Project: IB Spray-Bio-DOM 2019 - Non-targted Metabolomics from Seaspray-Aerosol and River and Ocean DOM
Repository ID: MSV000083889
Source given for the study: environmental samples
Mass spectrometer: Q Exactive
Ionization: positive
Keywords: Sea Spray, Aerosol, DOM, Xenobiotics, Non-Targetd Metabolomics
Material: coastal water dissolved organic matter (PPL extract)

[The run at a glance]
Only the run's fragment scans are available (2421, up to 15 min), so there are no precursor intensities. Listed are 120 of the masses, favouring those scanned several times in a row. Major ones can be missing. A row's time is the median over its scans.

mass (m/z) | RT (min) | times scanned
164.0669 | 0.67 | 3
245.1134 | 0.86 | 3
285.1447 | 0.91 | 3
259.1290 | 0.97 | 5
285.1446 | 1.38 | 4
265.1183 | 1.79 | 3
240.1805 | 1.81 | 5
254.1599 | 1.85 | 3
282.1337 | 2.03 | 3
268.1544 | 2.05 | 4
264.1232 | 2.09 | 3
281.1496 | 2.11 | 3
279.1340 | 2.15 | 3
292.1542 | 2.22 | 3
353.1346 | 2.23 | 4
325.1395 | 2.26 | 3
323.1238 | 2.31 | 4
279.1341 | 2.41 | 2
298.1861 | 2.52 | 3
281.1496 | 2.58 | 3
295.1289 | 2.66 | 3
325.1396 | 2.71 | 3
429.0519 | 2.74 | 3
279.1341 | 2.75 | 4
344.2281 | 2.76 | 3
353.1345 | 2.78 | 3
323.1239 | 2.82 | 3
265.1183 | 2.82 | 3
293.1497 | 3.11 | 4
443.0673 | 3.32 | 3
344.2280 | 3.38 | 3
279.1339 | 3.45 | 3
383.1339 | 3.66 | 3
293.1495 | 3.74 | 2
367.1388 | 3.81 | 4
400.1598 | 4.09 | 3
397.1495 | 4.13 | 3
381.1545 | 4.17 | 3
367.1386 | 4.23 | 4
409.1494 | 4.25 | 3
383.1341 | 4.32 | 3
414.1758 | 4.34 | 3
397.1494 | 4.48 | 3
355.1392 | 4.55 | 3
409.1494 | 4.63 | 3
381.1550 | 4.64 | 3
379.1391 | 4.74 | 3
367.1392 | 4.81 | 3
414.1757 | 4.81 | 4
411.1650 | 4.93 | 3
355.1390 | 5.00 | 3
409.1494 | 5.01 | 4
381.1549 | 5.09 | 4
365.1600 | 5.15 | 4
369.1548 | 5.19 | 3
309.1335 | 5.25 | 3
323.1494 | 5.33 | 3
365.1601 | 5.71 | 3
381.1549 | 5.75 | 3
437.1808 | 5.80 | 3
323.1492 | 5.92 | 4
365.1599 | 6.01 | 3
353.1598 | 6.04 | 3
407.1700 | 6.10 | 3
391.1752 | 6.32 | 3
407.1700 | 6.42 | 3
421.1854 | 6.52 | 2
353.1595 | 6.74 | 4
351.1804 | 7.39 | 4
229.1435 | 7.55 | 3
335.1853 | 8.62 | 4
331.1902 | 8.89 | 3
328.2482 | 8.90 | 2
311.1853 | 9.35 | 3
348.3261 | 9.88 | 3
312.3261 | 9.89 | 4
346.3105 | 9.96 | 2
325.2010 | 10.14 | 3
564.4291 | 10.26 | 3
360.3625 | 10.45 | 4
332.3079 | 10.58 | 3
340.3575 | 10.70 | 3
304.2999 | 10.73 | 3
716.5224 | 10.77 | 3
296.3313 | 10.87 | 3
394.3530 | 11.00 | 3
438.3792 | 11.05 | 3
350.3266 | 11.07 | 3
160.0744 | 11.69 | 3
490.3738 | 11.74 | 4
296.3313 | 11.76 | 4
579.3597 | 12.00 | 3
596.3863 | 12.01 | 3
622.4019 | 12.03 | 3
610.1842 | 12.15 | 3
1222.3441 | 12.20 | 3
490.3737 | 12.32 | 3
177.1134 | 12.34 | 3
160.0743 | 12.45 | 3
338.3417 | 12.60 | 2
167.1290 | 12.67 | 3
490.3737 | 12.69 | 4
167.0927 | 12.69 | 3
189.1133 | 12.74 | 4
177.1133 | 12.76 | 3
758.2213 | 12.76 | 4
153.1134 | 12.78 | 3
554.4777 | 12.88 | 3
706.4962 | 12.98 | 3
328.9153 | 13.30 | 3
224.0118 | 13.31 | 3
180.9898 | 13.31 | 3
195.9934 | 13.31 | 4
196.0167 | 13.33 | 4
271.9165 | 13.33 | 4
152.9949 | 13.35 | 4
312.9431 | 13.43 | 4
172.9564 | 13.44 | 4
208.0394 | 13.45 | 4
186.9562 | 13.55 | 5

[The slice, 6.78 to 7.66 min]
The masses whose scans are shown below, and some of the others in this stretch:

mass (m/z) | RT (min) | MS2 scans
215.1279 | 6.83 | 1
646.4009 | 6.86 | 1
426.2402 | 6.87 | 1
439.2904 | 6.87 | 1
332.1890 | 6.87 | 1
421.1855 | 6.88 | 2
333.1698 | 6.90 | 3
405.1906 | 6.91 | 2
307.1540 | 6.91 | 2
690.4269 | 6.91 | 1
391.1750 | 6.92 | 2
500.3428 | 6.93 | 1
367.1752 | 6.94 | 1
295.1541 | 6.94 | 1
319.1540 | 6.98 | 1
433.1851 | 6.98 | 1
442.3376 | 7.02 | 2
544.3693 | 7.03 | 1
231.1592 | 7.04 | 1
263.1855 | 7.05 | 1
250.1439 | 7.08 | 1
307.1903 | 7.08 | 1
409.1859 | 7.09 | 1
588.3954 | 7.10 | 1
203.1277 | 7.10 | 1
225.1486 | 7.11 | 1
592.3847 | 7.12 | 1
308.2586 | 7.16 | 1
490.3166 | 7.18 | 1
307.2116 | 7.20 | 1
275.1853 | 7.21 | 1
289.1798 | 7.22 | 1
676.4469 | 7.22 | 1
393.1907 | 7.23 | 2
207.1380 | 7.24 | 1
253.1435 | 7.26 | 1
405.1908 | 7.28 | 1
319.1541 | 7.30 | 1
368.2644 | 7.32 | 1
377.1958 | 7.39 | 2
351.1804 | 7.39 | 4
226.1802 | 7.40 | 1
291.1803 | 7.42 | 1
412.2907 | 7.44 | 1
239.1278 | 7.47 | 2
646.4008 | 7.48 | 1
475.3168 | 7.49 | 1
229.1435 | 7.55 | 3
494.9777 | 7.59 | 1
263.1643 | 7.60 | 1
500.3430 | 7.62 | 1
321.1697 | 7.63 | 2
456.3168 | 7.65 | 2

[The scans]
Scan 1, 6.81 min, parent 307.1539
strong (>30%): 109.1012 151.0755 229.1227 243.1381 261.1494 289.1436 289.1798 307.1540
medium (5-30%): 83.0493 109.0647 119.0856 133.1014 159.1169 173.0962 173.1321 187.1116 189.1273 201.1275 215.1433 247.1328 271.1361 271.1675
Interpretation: C17H23O5+; most likely C17H22O5 as [M+H]+. No structure assigned.
Ranked candidates for C17H22O5 [M+H]+:
- Tenulin, CC1CC2OC(=O)C3(C)C2C(OC3(C)O)C2(C)C(=O)C=CC12: 9%
- Arnicolide A, CC(=O)OC1C2C(CC(C)C3C=CC(=O)C31C)OC(=O)C2C: 4%
- none of these: 87%
Peak formulas, by exact mass:
- 83.0493: C5H7O+
- 109.0647: C7H9O+
- 109.1012: C8H13+
- 119.0856: C9H11+
- 133.1014: C10H13+
- 151.0755: C9H11O2+
- 159.1169: C12H15+
- 173.0962: C12H13O+
- 173.1321: C13H17+
- 187.1116: C13H15O+
- 189.1273: C13H17O+
- 201.1275: C14H17O+
- 215.1433: C15H19O+
- 229.1227: C15H17O2+
- 243.1381: C16H19O2+
- 247.1328: C15H19O3+
- 261.1494: C16H21O3+
- 289.1436: C17H21O4+
- 307.1540: C17H23O5+ precursor

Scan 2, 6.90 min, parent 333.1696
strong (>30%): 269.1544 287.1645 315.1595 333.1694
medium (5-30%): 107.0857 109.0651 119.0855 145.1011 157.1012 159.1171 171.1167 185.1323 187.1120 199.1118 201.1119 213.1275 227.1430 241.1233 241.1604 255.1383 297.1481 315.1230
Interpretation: Composition C19H25O5+; not identified further.
Peak formulas, by exact mass:
- 107.0857: C8H11+
- 109.0651: C7H9O+
- 119.0855: C9H11+
- 145.1011: C11H13+
- 157.1012: C12H13+
- 159.1171: C12H15+
- 171.1167: C13H15+
- 185.1323: C14H17+
- 187.1120: C13H15O+
- 199.1118: C14H15O+
- 201.1119: C10H17O4+
- 213.1275: C15H17O+
- 227.1430: C16H19O+
- 241.1233: C16H17O2+
- 255.1383: C17H19O2+
- 269.1544: C18H21O2+
- 287.1645: C18H23O3+
- 297.1481: C19H21O3+
- 315.1595: C19H23O4+
- 333.1694: C19H25O5+ precursor

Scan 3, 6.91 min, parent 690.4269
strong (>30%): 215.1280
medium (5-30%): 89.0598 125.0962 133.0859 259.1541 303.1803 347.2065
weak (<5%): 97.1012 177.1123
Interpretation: C31H64NO15+; most likely C31H60O15 as [M+NH4]+. No structure assigned.
Ranked candidates for C31H60O15 [M+NH4]+:
- O=C(O)CCCCCCCC(=O)OCCOCCOCCOCCOCCOCCOCCOCCOCCOCCOCCO (in silico): 20%
- none of these: 80%
Peak formulas, by exact mass:
- 89.0598: C4H9O2+
- 97.1012: C7H13+
- 125.0962: C8H13O+
- 133.0859: C6H13O3+
- 177.1123: C8H17O4+
- 215.1280: C11H19O4+
- 259.1541: C13H23O5+
- 303.1803: C15H27O6+
- 347.2065: C17H31O7+

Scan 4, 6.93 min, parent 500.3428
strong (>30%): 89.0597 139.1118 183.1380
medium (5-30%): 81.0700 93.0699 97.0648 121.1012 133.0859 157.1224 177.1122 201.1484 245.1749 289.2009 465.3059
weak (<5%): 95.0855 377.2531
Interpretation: C23H50NO10+; most likely C23H46O10 as [M+NH4]+. No structure assigned.
Peak formulas, by exact mass:
- 81.0700: C6H9+
- 89.0597: C4H9O2+
- 93.0699: C7H9+
- 95.0855: C7H11+
- 97.0648: C6H9O+
- 121.1012: C9H13+
- 133.0859: C6H13O3+
- 139.1118: C9H15O+
- 157.1224: C9H17O2+
- 177.1122: C8H17O4+
- 183.1380: C11H19O2+
- 201.1484: C11H21O3+
- 245.1749: C13H25O4+
- 465.3059: C23H45O9+

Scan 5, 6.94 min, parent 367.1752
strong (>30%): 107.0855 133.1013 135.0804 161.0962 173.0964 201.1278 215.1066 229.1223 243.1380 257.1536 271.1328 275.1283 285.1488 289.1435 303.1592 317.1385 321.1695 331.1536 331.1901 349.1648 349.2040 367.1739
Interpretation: Composition C19H27O7+; not identified further.
Peak formulas, by exact mass:
- 107.0855: C8H11+
- 133.1013: C10H13+
- 135.0804: C9H11O+
- 161.0962: C11H13O+
- 173.0964: C12H13O+
- 201.1278: C14H17O+
- 215.1066: C14H15O2+
- 229.1223: C15H17O2+
- 243.1380: C16H19O2+
- 257.1536: C17H21O2+
- 271.1328: C17H19O3+
- 275.1283: C16H19O4+
- 285.1488: C18H21O3+
- 289.1435: C17H21O4+
- 303.1592: C18H23O4+
- 317.1385: C18H21O5+
- 321.1695: C18H25O5+
- 331.1536: C19H23O5+
- 349.1648: C19H25O6+
- 367.1739: C19H27O7+ precursor

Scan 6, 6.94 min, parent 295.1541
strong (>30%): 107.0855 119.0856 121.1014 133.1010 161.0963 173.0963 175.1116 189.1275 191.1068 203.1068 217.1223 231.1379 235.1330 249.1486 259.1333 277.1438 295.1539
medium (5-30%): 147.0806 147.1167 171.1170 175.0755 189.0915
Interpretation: C16H23O5+; most likely C16H22O5 as [M+H]+. No structure assigned.
Ranked candidates for C16H22O5 [M+H]+:
- CC1=C(C=O)OC2OC3(C)CCC4C(C)CCC1C24OO3: 12%
- CC=C1C(=O)OC2OC3(C)CCC4C(C)CCC1C24OO3: 3%
- none of these: 85%
Peak formulas, by exact mass:
- 107.0855: C8H11+
- 119.0856: C9H11+
- 121.1014: C9H13+
- 133.1010: C10H13+
- 147.0806: C10H11O+
- 147.1167: C11H15+
- 161.0963: C11H13O+
- 171.1170: C13H15+
- 173.0963: C12H13O+
- 175.0755: C11H11O2+
- 175.1116: C12H15O+
- 189.0915: C12H13O2+
- 189.1275: C13H17O+
- 191.1068: C12H15O2+
- 203.1068: C13H15O2+
- 217.1223: C14H17O2+
- 231.1379: C15H19O2+
- 235.1330: C14H19O3+
- 249.1486: C15H21O3+
- 259.1333: C16H19O3+
- 277.1438: C16H21O4+
- 295.1539: C16H23O5+ precursor

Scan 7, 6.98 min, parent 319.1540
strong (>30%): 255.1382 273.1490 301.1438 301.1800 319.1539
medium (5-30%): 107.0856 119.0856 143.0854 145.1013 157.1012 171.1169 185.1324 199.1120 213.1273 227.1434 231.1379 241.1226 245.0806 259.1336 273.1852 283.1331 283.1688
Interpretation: Composition C18H23O5+; not identified further.
Peak formulas, by exact mass:
- 107.0856: C8H11+
- 119.0856: C9H11+
- 143.0854: C11H11+
- 145.1013: C11H13+
- 157.1012: C12H13+
- 171.1169: C13H15+
- 185.1324: C14H17+
- 199.1120: C14H15O+
- 213.1273: C15H17O+
- 227.1434: C16H19O+
- 231.1379: C15H19O2+
- 241.1226: C16H17O2+
- 245.0806: C14H13O4+
- 255.1382: C17H19O2+
- 259.1336: C16H19O3+
- 273.1490: C17H21O3+
- 283.1331: C18H19O3+
- 301.1438: C18H21O4+
- 319.1539: C18H23O5+ precursor

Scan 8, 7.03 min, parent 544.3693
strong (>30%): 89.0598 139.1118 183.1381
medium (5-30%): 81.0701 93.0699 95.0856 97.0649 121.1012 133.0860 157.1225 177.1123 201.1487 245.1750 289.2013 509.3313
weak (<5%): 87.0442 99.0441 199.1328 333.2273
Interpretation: C25H54NO11+; most likely C25H50O11 as [M+NH4]+. No structure assigned.
Peak formulas, by exact mass:
- 81.0701: C6H9+
- 87.0442: C4H7O2+
- 89.0598: C4H9O2+
- 93.0699: C7H9+
- 95.0856: C7H11+
- 97.0649: C6H9O+
- 99.0441: C5H7O2+
- 121.1012: C9H13+
- 133.0860: C6H13O3+
- 139.1118: C9H15O+
- 157.1225: C9H17O2+
- 177.1123: C8H17O4+
- 183.1381: C11H19O2+
- 199.1328: C11H19O3+
- 201.1487: C11H21O3+
- 245.1750: C13H25O4+
- 289.2013: C15H29O5+
- 509.3313: C25H49O10+

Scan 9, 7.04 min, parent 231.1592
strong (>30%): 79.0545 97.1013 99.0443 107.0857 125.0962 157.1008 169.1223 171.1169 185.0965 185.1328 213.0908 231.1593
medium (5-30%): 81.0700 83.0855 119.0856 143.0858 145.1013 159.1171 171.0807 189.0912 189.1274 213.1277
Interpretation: Composition C12H23O4+; not identified further.
Peak formulas, by exact mass:
- 79.0545: C6H7+
- 81.0700: C6H9+
- 83.0855: C6H11+
- 97.1013: C7H13+
- 99.0443: C5H7O2+
- 107.0857: C8H11+
- 119.0856: C9H11+
- 125.0962: C8H13O+
- 143.0858: C11H11+
- 145.1013: C11H13+
- 159.1171: C12H15+
- 169.1223: C10H17O2+
- 231.1593: C12H23O4+ precursor

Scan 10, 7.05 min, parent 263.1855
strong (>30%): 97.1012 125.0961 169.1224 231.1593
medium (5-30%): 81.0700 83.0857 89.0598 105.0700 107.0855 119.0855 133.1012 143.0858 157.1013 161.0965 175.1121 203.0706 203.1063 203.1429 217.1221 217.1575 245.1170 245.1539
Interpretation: C13H27O5+; most likely C13H26O5 as [M+H]+. No structure assigned. Class: Fatty Acyls.
Peak formulas, by exact mass:
- 81.0700: C6H9+
- 83.0857: C6H11+
- 89.0598: C4H9O2+
- 97.1012: C7H13+
- 105.0700: C8H9+
- 107.0855: C8H11+
- 119.0855: C9H11+
- 125.0961: C8H13O+
- 133.1012: C10H13+
- 143.0858: C11H11+
- 161.0965: C11H13O+
- 169.1224: C10H17O2+
- 175.1121: C12H15O+
- 231.1593: C12H23O4+

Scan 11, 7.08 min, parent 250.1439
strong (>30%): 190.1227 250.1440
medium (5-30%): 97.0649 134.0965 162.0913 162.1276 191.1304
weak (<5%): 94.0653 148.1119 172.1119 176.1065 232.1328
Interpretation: Composition C14H20NO3+; not identified further.
Peak formulas, by exact mass:
- 94.0653: C6H8N+
- 97.0649: C6H9O+
- 134.0965: C9H12N+
- 148.1119: C10H14N+
- 162.0913: C10H12NO+
- 162.1276: C11H16N+
- 172.1119: C12H14N+
- 176.1065: C11H14NO+
- 190.1227: C12H16NO+
- 191.1304: C12H17NO+•
- 232.1328: C14H18NO2+
- 250.1440: C14H20NO3+ precursor

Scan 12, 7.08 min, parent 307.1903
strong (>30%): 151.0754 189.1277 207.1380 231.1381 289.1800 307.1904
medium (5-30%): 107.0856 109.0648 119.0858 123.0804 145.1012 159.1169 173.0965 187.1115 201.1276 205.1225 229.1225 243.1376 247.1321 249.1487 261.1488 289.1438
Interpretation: Composition C18H27O4+; not identified further.
Peak formulas, by exact mass:
- 107.0856: C8H11+
- 109.0648: C7H9O+
- 119.0858: C9H11+
- 123.0804: C8H11O+
- 145.1012: C11H13+
- 151.0754: C9H11O2+
- 159.1169: C12H15+
- 173.0965: C12H13O+
- 187.1115: C13H15O+
- 189.1277: C13H17O+
- 201.1276: C14H17O+
- 205.1225: C13H17O2+
- 207.1380: C13H19O2+
- 229.1225: C15H17O2+
- 231.1381: C15H19O2+
- 243.1376: C16H19O2+
- 247.1321: C15H19O3+
- 249.1487: C15H21O3+
- 261.1488: C16H21O3+
- 289.1800: C18H25O3+
- 307.1904: C18H27O4+ precursor

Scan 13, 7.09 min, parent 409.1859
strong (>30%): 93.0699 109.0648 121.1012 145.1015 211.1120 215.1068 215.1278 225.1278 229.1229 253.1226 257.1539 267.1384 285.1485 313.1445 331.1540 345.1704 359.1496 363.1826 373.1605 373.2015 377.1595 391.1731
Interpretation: C21H29O8+; most likely C21H28O8 as [M+H]+. No structure assigned. Class: Prenol lipids.
Peak formulas, by exact mass:
- 93.0699: C7H9+
- 109.0648: C7H9O+
- 121.1012: C9H13+
- 145.1015: C11H13+
- 211.1120: C15H15O+
- 215.1068: C14H15O2+
- 215.1278: C11H19O4+
- 225.1278: C16H17O+
- 229.1229: C15H17O2+
- 257.1539: C17H21O2+
- 267.1384: C18H19O2+
- 285.1485: C18H21O3+
- 313.1445: C19H21O4+
- 331.1540: C19H23O5+
- 345.1704: C20H25O5+
- 359.1496: C20H23O6+
- 377.1595: C20H25O7+

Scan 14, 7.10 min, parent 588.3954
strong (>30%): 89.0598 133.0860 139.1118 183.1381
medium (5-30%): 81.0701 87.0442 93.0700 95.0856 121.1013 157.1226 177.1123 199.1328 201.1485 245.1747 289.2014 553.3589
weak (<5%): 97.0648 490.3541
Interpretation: C27H58NO12+; most likely C27H54O12 as [M+NH4]+. No structure assigned.
Peak formulas, by exact mass:
- 81.0701: C6H9+
- 87.0442: C4H7O2+
- 89.0598: C4H9O2+
- 93.0700: C7H9+
- 95.0856: C7H11+
- 97.0648: C6H9O+
- 121.1013: C9H13+
- 133.0860: C6H13O3+
- 139.1118: C9H15O+
- 157.1226: C9H17O2+
- 177.1123: C8H17O4+
- 183.1381: C11H19O2+
- 199.1328: C11H19O3+
- 201.1485: C11H21O3+
- 245.1747: C13H25O4+
- 289.2014: C15H29O5+
- 553.3589: C27H53O11+

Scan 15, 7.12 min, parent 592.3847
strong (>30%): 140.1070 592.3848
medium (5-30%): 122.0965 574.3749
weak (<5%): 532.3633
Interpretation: Composition C33H54NO8+; not identified further.
Peak formulas, by exact mass:
- 122.0965: C8H12N+
- 140.1070: C8H14NO+
- 532.3633: C31H50NO6+
- 574.3749: C33H52NO7+
- 592.3848: C33H54NO8+ precursor

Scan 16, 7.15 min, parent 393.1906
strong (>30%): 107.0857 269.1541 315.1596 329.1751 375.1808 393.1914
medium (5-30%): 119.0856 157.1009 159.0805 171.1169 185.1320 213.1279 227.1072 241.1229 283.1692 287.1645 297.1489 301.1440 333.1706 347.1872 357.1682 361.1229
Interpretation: C21H29O7+; most likely C21H28O7 as [M+H]+. No structure assigned. Class: Prenol lipids.
Peak formulas, by exact mass:
- 107.0857: C8H11+
- 119.0856: C9H11+
- 157.1009: C12H13+
- 159.0805: C11H11O+
- 171.1169: C13H15+
- 185.1320: C14H17+
- 213.1279: C15H17O+
- 227.1072: C15H15O2+
- 241.1229: C16H17O2+
- 269.1541: C18H21O2+
- 283.1692: C19H23O2+
- 287.1645: C18H23O3+
- 297.1489: C19H21O3+
- 301.1440: C18H21O4+
- 315.1596: C19H23O4+
- 329.1751: C20H25O4+
- 333.1706: C19H25O5+
- 375.1808: C21H27O6+
- 393.1914: C21H29O7+ precursor

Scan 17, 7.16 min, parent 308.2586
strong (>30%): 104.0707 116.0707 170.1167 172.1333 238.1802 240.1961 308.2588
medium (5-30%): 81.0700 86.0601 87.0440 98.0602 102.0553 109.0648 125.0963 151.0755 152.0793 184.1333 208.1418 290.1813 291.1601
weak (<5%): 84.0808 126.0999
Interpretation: Composition C19H34NO2+; not identified further.
Peak formulas, by exact mass:
- 81.0700: C6H9+
- 84.0808: C5H10N+
- 86.0601: C4H8NO+
- 87.0440: C4H7O2+
- 98.0602: C5H8NO+
- 102.0553: C4H8NO2+
- 104.0707: C4H10NO2+
- 109.0648: C7H9O+
- 116.0707: C5H10NO2+
- 125.0963: C8H13O+
- 151.0755: C9H11O2+
- 170.1167: C9H16NO2+
- 172.1333: C9H18NO2+
- 184.1333: C10H18NO2+
- 238.1802: C14H24NO2+
- 240.1961: C14H26NO2+
- 308.2588: C19H34NO2+ precursor

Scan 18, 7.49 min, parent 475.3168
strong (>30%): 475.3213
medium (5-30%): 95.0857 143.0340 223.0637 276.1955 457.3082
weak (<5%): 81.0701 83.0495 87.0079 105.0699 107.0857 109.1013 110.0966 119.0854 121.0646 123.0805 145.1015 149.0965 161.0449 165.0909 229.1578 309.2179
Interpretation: By mass alone: 161.0449 C6H9O5+, 149.0965 C10H13O+, 145.1015 C11H13+, 143.0340 C6H7O4+, 123.0805 C8H11O+, 121.0646 C8H9O+, 119.0854 C9H11+, 110.0966 C7H12N+, 109.1013 C8H13+, 107.0857 C8H11+, 105.0699 C8H9+, 95.0857 C7H11+, 87.0079 C3H3O3+, 83.0495 C5H7O+, 81.0701 C6H9+.

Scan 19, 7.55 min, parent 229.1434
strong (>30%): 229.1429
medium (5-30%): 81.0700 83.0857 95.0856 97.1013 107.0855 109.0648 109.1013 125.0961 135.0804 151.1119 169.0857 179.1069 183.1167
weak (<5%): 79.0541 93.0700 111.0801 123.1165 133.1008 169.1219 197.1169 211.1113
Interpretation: Composition C12H21O4+; not identified further.
Peak formulas, by exact mass:
- 79.0541: C6H7+
- 81.0700: C6H9+
- 83.0857: C6H11+
- 93.0700: C7H9+
- 95.0856: C7H11+
- 97.1013: C7H13+
- 107.0855: C8H11+
- 109.0648: C7H9O+
- 109.1013: C8H13+
- 111.0801: C7H11O+
- 123.1165: C9H15+
- 125.0961: C8H13O+
- 133.1008: C10H13+
- 135.0804: C9H11O+
- 151.1119: C10H15O+
- 169.0857: C9H13O3+
- 169.1219: C10H17O2+
- 179.1069: C11H15O2+
- 197.1169: C11H17O3+
- 229.1429: C12H21O4+ precursor

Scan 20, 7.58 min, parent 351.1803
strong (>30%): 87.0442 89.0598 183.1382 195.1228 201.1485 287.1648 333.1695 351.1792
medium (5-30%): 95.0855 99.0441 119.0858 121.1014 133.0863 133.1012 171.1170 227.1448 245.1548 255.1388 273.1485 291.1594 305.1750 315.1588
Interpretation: C19H27O6+; most likely C19H26O6 as [M+H]+. No structure assigned.
Peak formulas, by exact mass:
- 87.0442: C4H7O2+
- 89.0598: C4H9O2+
- 95.0855: C7H11+
- 99.0441: C5H7O2+
- 119.0858: C9H11+
- 121.1014: C9H13+
- 133.0863: C6H13O3+
- 133.1012: C10H13+
- 171.1170: C13H15+
- 183.1382: C11H19O2+
- 195.1228: C8H19O5+
- 201.1485: C11H21O3+
- 255.1388: C17H19O2+
- 273.1485: C17H21O3+
- 287.1648: C18H23O3+
- 291.1594: C17H23O4+
- 305.1750: C18H25O4+
- 315.1588: C19H23O4+
- 333.1695: C19H25O5+
- 351.1792: C19H27O6+ precursor

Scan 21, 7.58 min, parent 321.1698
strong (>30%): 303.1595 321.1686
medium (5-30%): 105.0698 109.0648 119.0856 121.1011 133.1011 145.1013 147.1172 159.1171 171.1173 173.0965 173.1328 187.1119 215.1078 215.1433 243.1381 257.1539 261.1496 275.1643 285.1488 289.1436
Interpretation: C18H25O5+; most likely C18H24O5 as [M+H]+. No structure assigned.
Peak formulas, by exact mass:
- 105.0698: C8H9+
- 109.0648: C7H9O+
- 119.0856: C9H11+
- 121.1011: C9H13+
- 133.1011: C10H13+
- 145.1013: C11H13+
- 147.1172: C11H15+
- 159.1171: C12H15+
- 171.1173: C13H15+
- 173.0965: C12H13O+
- 173.1328: C13H17+
- 187.1119: C13H15O+
- 215.1433: C15H19O+
- 243.1381: C16H19O2+
- 257.1539: C17H21O2+
- 261.1496: C16H21O3+
- 275.1643: C17H23O3+
- 285.1488: C18H21O3+
- 289.1436: C17H21O4+
- 303.1595: C18H23O4+
- 321.1686: C18H25O5+ precursor

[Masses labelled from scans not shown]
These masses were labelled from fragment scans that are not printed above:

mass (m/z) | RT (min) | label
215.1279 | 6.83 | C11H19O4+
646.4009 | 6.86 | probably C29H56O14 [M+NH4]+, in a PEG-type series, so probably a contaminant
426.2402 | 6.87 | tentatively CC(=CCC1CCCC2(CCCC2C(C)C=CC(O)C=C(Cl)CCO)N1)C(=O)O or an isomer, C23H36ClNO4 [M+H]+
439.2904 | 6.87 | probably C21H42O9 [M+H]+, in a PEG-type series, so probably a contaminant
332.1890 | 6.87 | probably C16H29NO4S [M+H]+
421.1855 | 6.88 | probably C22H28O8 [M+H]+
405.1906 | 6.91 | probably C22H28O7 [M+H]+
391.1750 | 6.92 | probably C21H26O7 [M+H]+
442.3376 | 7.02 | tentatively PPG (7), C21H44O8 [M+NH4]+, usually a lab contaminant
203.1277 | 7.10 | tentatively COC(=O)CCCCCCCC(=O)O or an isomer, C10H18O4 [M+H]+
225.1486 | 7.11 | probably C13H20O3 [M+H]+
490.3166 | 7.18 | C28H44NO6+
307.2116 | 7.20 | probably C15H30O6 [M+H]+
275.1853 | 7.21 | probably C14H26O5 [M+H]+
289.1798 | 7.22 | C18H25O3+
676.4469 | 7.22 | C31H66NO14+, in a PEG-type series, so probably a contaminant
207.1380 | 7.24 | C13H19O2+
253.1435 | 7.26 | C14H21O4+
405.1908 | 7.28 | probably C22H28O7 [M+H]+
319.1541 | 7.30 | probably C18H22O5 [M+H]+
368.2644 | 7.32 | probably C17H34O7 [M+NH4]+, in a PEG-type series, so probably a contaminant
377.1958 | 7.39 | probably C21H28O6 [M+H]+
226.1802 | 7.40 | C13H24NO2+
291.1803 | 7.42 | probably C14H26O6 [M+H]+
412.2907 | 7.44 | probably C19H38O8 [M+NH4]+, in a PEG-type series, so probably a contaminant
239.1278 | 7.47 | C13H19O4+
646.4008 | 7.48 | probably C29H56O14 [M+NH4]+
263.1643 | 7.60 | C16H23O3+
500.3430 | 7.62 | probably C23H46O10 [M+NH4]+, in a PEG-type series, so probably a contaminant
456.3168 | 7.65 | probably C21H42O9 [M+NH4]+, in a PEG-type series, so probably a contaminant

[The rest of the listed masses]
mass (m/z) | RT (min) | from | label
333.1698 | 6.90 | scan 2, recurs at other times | C19H25O5+ (perhaps background, or a peak's tail)
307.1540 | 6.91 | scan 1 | probably C17H22O5 [M+H]+
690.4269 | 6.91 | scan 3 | probably C31H60O15 [M+NH4]+, in a PEG-type series, so probably a contaminant
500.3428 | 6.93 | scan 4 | probably C23H46O10 [M+NH4]+, in a PEG-type series, so probably a contaminant
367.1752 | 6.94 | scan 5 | C19H27O7+
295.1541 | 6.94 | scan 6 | probably C16H22O5 [M+H]+
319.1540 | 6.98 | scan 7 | C18H23O5+
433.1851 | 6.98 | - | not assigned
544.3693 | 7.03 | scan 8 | probably C25H50O11 [M+NH4]+, in a PEG-type series, so probably a contaminant
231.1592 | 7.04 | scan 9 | C12H23O4+
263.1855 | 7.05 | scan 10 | probably C13H26O5 [M+H]+
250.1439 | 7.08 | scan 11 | C14H20NO3+
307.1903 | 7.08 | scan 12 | C18H27O4+
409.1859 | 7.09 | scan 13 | probably C21H28O8 [M+H]+
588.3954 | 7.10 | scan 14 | probably C27H54O12 [M+NH4]+, in a PEG-type series, so probably a contaminant
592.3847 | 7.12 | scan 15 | C33H54NO8+
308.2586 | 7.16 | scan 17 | C19H34NO2+
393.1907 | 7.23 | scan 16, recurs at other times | probably C21H28O7 [M+H]+ (perhaps background, or a peak's tail)
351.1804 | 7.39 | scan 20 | probably C19H26O6 [M+H]+
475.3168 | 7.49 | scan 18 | not assigned
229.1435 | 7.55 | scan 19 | C12H21O4+
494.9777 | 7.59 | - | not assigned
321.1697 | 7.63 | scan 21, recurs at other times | probably C18H24O5 [M+H]+ (perhaps background, or a peak's tail)